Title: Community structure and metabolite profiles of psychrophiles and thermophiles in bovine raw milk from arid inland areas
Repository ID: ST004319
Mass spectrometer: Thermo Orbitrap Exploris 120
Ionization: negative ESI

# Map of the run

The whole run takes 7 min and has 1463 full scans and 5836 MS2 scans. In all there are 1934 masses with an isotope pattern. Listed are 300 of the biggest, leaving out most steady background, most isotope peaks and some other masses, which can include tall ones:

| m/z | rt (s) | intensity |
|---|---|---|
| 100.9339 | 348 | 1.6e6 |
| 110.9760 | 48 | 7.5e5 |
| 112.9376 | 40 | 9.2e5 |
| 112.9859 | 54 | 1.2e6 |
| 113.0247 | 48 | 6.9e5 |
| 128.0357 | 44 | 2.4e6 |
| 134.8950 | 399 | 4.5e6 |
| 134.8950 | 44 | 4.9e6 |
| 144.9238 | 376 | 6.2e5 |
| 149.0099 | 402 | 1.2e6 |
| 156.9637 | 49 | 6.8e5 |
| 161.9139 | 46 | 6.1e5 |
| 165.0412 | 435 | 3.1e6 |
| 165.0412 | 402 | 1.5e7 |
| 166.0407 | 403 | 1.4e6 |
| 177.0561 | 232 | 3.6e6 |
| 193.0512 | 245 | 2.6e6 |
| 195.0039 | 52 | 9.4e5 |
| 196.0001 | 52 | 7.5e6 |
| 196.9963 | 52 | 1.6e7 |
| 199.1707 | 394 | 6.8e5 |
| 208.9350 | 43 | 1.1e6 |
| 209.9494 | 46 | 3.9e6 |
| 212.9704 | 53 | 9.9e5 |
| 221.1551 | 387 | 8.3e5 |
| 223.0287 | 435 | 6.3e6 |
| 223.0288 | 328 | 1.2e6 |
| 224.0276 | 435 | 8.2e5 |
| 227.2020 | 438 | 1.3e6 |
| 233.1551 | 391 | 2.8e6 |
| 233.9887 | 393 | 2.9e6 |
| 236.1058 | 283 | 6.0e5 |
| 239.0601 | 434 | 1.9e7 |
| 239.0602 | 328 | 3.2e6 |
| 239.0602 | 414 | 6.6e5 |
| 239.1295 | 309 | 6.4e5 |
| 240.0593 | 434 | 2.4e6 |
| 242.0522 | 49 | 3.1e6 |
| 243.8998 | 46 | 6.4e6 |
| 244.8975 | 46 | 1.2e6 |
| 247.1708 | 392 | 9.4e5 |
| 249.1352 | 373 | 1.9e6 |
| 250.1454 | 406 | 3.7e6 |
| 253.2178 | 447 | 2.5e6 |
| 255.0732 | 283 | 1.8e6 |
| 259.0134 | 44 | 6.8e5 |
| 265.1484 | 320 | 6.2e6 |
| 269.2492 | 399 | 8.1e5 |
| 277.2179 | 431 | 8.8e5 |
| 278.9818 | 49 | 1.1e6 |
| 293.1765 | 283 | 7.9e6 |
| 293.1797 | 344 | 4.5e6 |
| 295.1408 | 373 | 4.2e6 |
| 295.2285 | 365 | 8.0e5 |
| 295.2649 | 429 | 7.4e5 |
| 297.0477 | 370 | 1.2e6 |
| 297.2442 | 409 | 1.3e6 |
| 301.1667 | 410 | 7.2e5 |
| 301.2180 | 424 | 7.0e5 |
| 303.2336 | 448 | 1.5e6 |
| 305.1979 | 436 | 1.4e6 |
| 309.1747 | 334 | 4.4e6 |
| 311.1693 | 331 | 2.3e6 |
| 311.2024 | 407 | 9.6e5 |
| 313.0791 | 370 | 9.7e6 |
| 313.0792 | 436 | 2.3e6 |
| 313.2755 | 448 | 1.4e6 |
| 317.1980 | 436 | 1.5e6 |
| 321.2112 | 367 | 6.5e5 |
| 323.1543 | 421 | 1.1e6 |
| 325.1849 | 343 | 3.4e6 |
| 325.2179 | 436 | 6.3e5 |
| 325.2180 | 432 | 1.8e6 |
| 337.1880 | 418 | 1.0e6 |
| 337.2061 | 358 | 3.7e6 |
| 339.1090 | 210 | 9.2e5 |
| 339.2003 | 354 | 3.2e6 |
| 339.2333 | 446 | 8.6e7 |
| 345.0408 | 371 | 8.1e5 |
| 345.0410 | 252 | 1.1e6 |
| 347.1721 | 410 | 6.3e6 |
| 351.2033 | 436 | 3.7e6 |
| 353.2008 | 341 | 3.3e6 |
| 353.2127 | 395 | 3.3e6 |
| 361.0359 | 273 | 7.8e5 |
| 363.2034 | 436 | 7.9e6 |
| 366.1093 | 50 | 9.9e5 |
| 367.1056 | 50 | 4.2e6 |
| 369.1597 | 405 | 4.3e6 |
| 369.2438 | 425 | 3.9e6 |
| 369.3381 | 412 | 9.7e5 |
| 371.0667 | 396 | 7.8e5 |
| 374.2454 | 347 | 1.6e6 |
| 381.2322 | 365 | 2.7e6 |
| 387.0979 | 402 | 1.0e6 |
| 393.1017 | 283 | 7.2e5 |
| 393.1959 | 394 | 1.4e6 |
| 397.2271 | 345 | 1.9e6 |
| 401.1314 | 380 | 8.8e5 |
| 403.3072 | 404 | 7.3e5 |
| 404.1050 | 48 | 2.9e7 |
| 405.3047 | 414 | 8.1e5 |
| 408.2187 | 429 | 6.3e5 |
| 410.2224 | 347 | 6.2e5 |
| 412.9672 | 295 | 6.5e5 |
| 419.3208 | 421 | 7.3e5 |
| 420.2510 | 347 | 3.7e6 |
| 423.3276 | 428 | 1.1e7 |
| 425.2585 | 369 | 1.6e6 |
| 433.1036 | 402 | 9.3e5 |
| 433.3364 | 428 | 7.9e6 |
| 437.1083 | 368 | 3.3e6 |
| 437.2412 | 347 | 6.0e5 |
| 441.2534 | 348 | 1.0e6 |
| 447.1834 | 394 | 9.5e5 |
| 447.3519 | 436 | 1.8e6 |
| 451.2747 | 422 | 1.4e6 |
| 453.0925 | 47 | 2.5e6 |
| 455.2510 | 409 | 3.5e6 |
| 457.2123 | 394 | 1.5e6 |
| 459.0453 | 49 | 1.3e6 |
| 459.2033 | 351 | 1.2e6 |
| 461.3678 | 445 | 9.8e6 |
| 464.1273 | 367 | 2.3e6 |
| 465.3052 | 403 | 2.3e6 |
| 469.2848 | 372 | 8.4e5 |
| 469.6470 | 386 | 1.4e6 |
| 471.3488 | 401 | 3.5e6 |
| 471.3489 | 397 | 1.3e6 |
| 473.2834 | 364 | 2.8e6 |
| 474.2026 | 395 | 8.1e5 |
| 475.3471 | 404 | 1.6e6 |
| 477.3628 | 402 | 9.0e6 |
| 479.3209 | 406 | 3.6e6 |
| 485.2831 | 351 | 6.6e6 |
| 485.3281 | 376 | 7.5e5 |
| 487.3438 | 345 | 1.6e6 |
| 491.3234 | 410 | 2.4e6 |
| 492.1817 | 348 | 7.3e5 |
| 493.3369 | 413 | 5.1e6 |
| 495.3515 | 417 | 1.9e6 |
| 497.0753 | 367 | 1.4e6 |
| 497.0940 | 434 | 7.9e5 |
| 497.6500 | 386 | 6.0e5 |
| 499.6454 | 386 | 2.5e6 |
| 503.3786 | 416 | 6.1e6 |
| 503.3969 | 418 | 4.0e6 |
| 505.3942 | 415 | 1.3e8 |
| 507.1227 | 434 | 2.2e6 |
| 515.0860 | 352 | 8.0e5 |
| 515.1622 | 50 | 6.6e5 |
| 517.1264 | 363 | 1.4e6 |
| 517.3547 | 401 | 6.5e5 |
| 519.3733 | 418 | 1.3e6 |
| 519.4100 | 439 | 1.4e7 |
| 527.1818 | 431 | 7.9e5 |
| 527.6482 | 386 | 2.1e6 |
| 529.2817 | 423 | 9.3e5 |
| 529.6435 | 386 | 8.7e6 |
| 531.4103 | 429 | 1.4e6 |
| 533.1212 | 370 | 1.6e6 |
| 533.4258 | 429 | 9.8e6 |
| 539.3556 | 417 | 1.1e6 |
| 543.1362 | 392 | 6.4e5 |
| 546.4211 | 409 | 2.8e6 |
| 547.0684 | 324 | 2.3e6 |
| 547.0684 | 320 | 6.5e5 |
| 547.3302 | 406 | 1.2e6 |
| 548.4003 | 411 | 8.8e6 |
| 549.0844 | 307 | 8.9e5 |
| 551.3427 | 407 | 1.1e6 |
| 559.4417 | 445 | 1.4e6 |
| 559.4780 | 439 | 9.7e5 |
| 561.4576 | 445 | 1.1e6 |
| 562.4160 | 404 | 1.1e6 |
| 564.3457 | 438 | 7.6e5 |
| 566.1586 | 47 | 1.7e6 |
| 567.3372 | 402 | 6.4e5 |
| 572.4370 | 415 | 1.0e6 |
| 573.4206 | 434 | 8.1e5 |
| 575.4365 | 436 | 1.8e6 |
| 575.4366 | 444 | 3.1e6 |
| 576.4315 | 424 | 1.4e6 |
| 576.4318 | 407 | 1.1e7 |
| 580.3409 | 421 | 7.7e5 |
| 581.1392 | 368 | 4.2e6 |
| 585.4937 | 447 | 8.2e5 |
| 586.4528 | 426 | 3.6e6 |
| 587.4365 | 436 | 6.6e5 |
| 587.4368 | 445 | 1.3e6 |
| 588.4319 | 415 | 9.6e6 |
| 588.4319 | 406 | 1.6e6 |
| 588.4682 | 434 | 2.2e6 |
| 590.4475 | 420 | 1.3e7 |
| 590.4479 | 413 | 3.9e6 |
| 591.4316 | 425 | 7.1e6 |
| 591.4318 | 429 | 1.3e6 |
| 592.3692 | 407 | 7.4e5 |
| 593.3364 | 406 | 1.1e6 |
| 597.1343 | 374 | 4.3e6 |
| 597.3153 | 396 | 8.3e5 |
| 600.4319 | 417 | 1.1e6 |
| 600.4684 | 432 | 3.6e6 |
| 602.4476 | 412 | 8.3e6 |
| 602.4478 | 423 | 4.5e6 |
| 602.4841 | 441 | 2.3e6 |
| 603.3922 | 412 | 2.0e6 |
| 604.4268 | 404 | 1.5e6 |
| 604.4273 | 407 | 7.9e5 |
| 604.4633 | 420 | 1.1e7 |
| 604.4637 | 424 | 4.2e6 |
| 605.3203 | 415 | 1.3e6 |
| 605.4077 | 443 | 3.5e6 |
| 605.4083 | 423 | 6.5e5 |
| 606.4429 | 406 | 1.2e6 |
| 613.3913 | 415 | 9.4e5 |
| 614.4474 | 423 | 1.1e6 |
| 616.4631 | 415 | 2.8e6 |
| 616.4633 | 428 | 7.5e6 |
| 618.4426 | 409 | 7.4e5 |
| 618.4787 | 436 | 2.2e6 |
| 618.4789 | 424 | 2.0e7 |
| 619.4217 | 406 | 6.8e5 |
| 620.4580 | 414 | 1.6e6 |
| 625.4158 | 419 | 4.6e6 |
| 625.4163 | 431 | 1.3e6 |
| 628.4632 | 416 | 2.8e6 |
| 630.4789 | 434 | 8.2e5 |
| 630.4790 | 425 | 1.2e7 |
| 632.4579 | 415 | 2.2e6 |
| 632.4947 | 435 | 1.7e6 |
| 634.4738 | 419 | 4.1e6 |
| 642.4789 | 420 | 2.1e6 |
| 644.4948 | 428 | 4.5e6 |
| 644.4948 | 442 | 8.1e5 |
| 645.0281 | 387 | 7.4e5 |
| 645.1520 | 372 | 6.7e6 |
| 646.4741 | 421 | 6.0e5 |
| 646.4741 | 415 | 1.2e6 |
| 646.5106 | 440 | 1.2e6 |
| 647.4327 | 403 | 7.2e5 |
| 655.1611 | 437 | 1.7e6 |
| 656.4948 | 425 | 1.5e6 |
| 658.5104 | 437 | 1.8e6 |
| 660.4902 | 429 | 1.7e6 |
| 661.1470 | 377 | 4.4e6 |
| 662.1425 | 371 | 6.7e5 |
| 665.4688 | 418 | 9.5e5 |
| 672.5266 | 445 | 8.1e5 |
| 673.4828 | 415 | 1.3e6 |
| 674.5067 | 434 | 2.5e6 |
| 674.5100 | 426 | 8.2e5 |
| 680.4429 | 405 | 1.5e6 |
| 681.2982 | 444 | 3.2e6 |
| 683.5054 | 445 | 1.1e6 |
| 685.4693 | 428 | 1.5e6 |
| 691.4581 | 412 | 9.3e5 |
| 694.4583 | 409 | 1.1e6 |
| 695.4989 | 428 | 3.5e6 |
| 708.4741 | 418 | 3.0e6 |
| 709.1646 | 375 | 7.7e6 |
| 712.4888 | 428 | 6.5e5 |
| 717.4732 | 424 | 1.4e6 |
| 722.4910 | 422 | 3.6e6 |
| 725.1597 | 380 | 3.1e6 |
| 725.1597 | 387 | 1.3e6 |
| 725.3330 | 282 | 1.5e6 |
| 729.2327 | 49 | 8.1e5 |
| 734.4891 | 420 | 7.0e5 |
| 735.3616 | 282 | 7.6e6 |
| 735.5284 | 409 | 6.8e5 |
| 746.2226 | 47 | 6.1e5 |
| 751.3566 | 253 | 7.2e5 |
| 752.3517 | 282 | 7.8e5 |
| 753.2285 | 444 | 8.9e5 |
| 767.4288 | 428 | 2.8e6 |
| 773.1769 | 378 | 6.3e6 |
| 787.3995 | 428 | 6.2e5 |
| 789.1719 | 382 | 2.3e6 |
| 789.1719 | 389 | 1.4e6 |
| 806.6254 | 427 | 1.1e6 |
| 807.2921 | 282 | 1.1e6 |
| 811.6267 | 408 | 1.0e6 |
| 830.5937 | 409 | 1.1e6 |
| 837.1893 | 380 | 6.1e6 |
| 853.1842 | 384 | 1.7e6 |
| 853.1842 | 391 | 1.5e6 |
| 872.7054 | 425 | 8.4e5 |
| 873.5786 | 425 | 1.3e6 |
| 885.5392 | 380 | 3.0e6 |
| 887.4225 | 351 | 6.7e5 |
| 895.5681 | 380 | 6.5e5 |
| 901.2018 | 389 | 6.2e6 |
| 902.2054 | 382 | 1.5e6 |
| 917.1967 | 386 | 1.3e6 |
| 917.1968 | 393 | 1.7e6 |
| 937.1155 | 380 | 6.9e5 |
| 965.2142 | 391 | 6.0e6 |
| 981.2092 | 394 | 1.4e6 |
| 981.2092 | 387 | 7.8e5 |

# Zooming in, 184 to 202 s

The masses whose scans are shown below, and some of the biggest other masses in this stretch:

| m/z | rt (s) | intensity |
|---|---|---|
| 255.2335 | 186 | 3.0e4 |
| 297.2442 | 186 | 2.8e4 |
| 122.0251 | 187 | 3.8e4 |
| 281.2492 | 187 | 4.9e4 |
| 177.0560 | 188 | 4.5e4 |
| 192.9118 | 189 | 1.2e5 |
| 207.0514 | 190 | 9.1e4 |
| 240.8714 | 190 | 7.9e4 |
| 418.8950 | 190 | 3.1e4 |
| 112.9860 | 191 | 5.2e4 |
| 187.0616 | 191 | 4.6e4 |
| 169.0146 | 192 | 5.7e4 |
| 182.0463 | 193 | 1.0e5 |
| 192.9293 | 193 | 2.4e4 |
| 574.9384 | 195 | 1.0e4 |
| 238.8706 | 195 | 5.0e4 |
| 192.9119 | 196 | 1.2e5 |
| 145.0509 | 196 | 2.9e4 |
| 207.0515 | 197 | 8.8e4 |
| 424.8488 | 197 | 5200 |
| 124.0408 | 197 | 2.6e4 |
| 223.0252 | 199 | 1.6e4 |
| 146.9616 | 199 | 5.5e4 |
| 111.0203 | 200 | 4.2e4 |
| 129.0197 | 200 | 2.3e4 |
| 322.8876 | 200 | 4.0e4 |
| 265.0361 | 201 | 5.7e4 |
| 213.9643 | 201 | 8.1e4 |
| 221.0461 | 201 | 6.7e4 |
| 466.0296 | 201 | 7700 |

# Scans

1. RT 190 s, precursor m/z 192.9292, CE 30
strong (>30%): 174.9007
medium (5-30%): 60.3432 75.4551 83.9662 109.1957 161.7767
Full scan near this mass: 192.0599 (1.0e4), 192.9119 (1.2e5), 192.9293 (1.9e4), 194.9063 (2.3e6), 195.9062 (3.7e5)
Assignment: Reads as inorganic or metal-containing ion. A better scan would help confirm this. Confidence 0.78. The spectrum may be mixed.

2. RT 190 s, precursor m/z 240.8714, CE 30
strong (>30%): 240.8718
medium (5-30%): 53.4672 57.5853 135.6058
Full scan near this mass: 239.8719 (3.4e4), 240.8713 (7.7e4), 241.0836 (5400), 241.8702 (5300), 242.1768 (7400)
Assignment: Reads as inorganic or metal-containing ion. A better scan would help confirm this. Confidence 0.78.

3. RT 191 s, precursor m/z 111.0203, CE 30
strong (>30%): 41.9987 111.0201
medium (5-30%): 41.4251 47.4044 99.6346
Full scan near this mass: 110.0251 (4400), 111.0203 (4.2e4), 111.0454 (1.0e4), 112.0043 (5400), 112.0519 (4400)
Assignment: Ion formula C4H3N2O2-; adduct and structure open. A better scan would help confirm this.

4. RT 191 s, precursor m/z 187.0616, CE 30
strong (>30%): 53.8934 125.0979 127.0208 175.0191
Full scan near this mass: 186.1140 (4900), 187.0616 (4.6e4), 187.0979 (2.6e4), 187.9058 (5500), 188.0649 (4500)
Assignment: Ion formula probably C8H11O5-. Some main peaks are unassigned, so the spectrum may be mixed.

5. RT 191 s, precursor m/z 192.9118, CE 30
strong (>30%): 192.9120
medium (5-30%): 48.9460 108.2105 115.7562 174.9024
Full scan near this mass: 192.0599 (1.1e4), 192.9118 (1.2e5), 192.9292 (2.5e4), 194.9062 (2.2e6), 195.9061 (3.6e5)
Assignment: Reads as inorganic or metal-containing ion. A better scan would help confirm this. Confidence 0.78.

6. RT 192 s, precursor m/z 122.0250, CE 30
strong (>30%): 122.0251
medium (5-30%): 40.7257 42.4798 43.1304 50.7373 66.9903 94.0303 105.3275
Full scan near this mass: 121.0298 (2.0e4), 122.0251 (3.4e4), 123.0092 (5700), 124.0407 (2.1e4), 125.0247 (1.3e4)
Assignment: Losses from the precursor: CO to 94.0303. Ion formula C6H4NO2-; adduct and structure open. A better scan would help confirm this.

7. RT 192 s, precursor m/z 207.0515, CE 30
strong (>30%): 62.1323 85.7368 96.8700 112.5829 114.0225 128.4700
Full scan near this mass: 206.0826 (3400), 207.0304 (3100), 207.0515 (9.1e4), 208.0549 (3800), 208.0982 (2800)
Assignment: Ion formula C7H11O7-; adduct and structure open. A better scan would help confirm this. Some main peaks are unassigned, so the spectrum may be mixed.

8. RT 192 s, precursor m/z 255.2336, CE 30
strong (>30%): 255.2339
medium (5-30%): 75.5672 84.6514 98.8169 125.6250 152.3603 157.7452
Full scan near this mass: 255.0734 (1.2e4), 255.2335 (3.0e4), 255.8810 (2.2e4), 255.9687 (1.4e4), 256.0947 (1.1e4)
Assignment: Ion formula C16H31O2-; adduct and structure open. A better scan would help confirm this. Some main peaks are unassigned, so the spectrum may be mixed. The spectrum may be mixed.

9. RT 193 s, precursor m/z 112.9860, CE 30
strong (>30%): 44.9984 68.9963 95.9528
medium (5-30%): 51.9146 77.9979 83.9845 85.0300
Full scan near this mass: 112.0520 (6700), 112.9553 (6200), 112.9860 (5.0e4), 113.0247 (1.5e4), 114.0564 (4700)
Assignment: Losses from the precursor: CO2 to 68.9963. Ion formula C2F3O2-; adduct and structure open. Some main peaks are unassigned, so the spectrum may be mixed.

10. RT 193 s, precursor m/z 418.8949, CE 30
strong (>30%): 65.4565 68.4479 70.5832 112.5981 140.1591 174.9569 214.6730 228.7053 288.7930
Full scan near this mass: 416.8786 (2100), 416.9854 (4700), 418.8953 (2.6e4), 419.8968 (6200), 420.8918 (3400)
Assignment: Reads as inorganic or metal-containing ion. A better scan would help confirm this. Confidence 0.78.

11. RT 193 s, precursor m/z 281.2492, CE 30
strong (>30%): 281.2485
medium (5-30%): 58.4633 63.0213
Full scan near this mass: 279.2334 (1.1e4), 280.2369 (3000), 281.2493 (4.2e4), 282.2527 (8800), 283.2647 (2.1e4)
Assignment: Ion formula C18H33O2-; adduct and structure open. A better scan would help confirm this.

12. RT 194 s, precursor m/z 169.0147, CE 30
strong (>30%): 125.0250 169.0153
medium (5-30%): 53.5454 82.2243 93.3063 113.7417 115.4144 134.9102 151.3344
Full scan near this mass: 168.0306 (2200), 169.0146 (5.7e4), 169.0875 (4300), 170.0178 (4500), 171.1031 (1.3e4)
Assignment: Losses from the precursor: CO2 to 125.0250. Ion formula C7H5O5-; adduct and structure open. A better scan would help confirm this. Some main peaks are unassigned, so the spectrum may be mixed.

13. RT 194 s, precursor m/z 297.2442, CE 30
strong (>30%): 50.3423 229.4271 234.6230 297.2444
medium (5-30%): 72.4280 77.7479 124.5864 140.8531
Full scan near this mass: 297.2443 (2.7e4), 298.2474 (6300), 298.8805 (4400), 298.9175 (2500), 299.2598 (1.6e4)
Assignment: Ion formula C18H33O3-; adduct and structure open. A better scan would help confirm this. Some main peaks are unassigned, so the spectrum may be mixed.

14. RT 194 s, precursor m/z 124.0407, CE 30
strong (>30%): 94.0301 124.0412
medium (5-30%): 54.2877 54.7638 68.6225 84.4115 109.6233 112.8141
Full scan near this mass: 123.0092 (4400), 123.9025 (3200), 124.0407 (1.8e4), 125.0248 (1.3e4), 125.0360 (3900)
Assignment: Losses from the precursor: CH2O to 94.0301. Ion formula C6H6NO2-; adduct and structure open. A better scan would help confirm this. Some main peaks are unassigned, so the spectrum may be mixed.

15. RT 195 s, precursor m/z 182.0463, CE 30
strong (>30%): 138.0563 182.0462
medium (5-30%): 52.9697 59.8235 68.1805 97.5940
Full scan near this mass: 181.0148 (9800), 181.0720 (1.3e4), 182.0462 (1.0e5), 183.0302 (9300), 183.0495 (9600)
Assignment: Losses from the precursor: CO2 to 138.0563. Likely formula C8H9NO4 ([M-H]-, ion C8H8NO4-). A better scan would help confirm this. Confidence 0.90.

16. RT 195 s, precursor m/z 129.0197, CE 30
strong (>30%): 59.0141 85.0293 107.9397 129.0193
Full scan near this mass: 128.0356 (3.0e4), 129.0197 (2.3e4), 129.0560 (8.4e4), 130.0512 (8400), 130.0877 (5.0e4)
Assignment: Losses from the precursor: CO2 to 85.0293. Likely formula C5H6O4 ([M-H]-, ion C5H5O4-). Confidence 0.89. The spectrum may be mixed.
Chance of each structure for C5H6O4 [M-H]-: 4-hydroxyoxane-2,6-dione, O=C1CC(O)CC(=O)O1 (in silico) 0.07; 2-methylidene-1,3-dioxolane-4-carboxylic acid, C=C1OCC(C(=O)O)O1 0.05; 2H-pyran-2,4,6-triol, OC1=CC(O)OC(O)=C1 0.04; none of these 0.84

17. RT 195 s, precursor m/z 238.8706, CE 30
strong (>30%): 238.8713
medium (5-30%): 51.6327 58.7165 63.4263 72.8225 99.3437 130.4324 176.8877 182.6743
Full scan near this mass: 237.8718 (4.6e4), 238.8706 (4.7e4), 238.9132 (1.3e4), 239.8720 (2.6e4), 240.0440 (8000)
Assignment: Reads as inorganic or metal-containing ion. A better scan would help confirm this. Confidence 0.78.

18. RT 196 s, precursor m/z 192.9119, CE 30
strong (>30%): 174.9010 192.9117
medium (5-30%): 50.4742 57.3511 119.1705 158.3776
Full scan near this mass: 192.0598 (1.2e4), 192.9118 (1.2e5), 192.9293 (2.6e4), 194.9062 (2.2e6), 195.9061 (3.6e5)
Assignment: Reads as inorganic or metal-containing ion. A better scan would help confirm this. Confidence 0.78.

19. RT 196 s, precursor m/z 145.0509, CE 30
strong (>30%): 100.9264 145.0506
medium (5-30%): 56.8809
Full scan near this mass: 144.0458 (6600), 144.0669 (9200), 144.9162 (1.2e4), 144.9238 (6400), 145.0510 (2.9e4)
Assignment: Ion formula C6H9O4-; adduct and structure open. A better scan would help confirm this. Some main peaks are unassigned, so the spectrum may be mixed.

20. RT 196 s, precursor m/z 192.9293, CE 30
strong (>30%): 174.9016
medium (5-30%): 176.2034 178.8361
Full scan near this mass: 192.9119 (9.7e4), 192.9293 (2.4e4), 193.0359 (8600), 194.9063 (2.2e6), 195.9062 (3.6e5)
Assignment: Reads as inorganic or metal-containing ion. A better scan would help confirm this. Confidence 0.78. The spectrum may be mixed.

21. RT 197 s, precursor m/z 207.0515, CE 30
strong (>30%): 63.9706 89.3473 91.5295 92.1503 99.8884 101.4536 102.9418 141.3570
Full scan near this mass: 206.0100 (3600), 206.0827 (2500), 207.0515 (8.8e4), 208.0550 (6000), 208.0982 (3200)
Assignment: Ion formula probably C7H11O7-. Some main peaks are unassigned, so the spectrum may be mixed.

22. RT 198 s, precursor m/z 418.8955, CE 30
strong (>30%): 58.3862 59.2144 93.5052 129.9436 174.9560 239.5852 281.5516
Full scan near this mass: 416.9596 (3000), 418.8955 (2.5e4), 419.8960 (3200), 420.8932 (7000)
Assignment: Reads as inorganic or metal-containing ion. A better scan would help confirm this. Confidence 0.78.

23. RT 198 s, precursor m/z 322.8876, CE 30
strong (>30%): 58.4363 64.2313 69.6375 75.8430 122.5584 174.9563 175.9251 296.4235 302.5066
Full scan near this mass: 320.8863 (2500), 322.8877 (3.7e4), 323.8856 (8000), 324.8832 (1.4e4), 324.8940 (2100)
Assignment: Reads as inorganic or metal-containing ion. A better scan would help confirm this. Confidence 0.78.

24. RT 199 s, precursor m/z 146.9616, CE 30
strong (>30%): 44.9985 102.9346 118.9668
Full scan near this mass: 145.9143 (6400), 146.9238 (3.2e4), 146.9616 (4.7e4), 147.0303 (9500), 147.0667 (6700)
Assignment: Reads as inorganic or metal-containing ion. A better scan would help confirm this. Confidence 0.78. The spectrum may be mixed.

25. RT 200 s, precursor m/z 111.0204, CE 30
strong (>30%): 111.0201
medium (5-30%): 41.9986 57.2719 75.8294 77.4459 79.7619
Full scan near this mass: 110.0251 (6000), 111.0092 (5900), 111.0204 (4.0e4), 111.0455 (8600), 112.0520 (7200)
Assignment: Ion formula C4H3N2O2-; adduct and structure open. A better scan would help confirm this.

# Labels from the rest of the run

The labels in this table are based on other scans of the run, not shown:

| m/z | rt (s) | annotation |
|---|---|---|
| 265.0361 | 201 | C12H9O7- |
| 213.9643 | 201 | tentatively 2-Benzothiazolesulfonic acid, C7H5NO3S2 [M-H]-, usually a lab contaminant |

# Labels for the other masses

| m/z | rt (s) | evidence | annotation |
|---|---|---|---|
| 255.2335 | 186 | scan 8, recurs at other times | probably C16H31O2- (the spectrum may be mixed) (perhaps background, or a peak's tail) |
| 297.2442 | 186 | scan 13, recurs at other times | probably C18H33O3- (the spectrum may be mixed) (perhaps background, or a peak's tail) |
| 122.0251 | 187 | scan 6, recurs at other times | probably C6H4NO2- (perhaps background, or a peak's tail) |
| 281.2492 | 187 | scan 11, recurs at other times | probably C18H33O2- (perhaps background, or a peak's tail) |
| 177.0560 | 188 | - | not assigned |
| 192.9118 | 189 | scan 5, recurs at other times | probably an inorganic or metal-containing ion (perhaps background, or a peak's tail) |
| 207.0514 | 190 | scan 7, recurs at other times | probably C7H11O7- (the spectrum may be mixed) (perhaps background, or a peak's tail) |
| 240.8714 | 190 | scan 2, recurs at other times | probably an inorganic or metal-containing ion (perhaps background, or a peak's tail) |
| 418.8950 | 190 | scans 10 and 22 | probably an inorganic or metal-containing ion |
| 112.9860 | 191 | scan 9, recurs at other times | probably C2F3O2- (the spectrum may be mixed) (perhaps background, or a peak's tail) |
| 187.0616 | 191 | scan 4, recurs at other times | tentatively C8H11O5- (the spectrum may be mixed) (perhaps background, or a peak's tail) |
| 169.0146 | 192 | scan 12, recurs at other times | probably C7H5O5- (the spectrum may be mixed) (perhaps background, or a peak's tail) |
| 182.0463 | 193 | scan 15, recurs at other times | probably C8H9NO4 [M-H]- (perhaps background, or a peak's tail) |
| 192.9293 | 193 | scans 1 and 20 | probably an inorganic or metal-containing ion |
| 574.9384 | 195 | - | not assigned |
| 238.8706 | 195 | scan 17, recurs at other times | probably an inorganic or metal-containing ion (perhaps background, or a peak's tail) |
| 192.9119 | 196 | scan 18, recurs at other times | probably an inorganic or metal-containing ion (perhaps background, or a peak's tail) |
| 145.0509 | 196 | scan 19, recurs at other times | probably C6H9O4- (the spectrum may be mixed) (perhaps background, or a peak's tail) |
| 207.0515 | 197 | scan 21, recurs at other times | tentatively C7H11O7- (the spectrum may be mixed) (perhaps background, or a peak's tail) |
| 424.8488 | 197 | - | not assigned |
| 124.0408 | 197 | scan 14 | probably C6H6NO2- (the spectrum may be mixed) |
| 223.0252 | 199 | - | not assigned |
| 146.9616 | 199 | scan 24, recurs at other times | probably an inorganic or metal-containing ion (perhaps background, or a peak's tail) |
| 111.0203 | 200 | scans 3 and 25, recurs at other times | probably C4H3N2O2- (perhaps background, or a peak's tail) |
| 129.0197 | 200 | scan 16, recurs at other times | probably C5H6O4 [M-H]- (the spectrum may be mixed) (perhaps background, or a peak's tail) |
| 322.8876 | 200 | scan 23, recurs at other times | probably an inorganic or metal-containing ion (perhaps background, or a peak's tail) |
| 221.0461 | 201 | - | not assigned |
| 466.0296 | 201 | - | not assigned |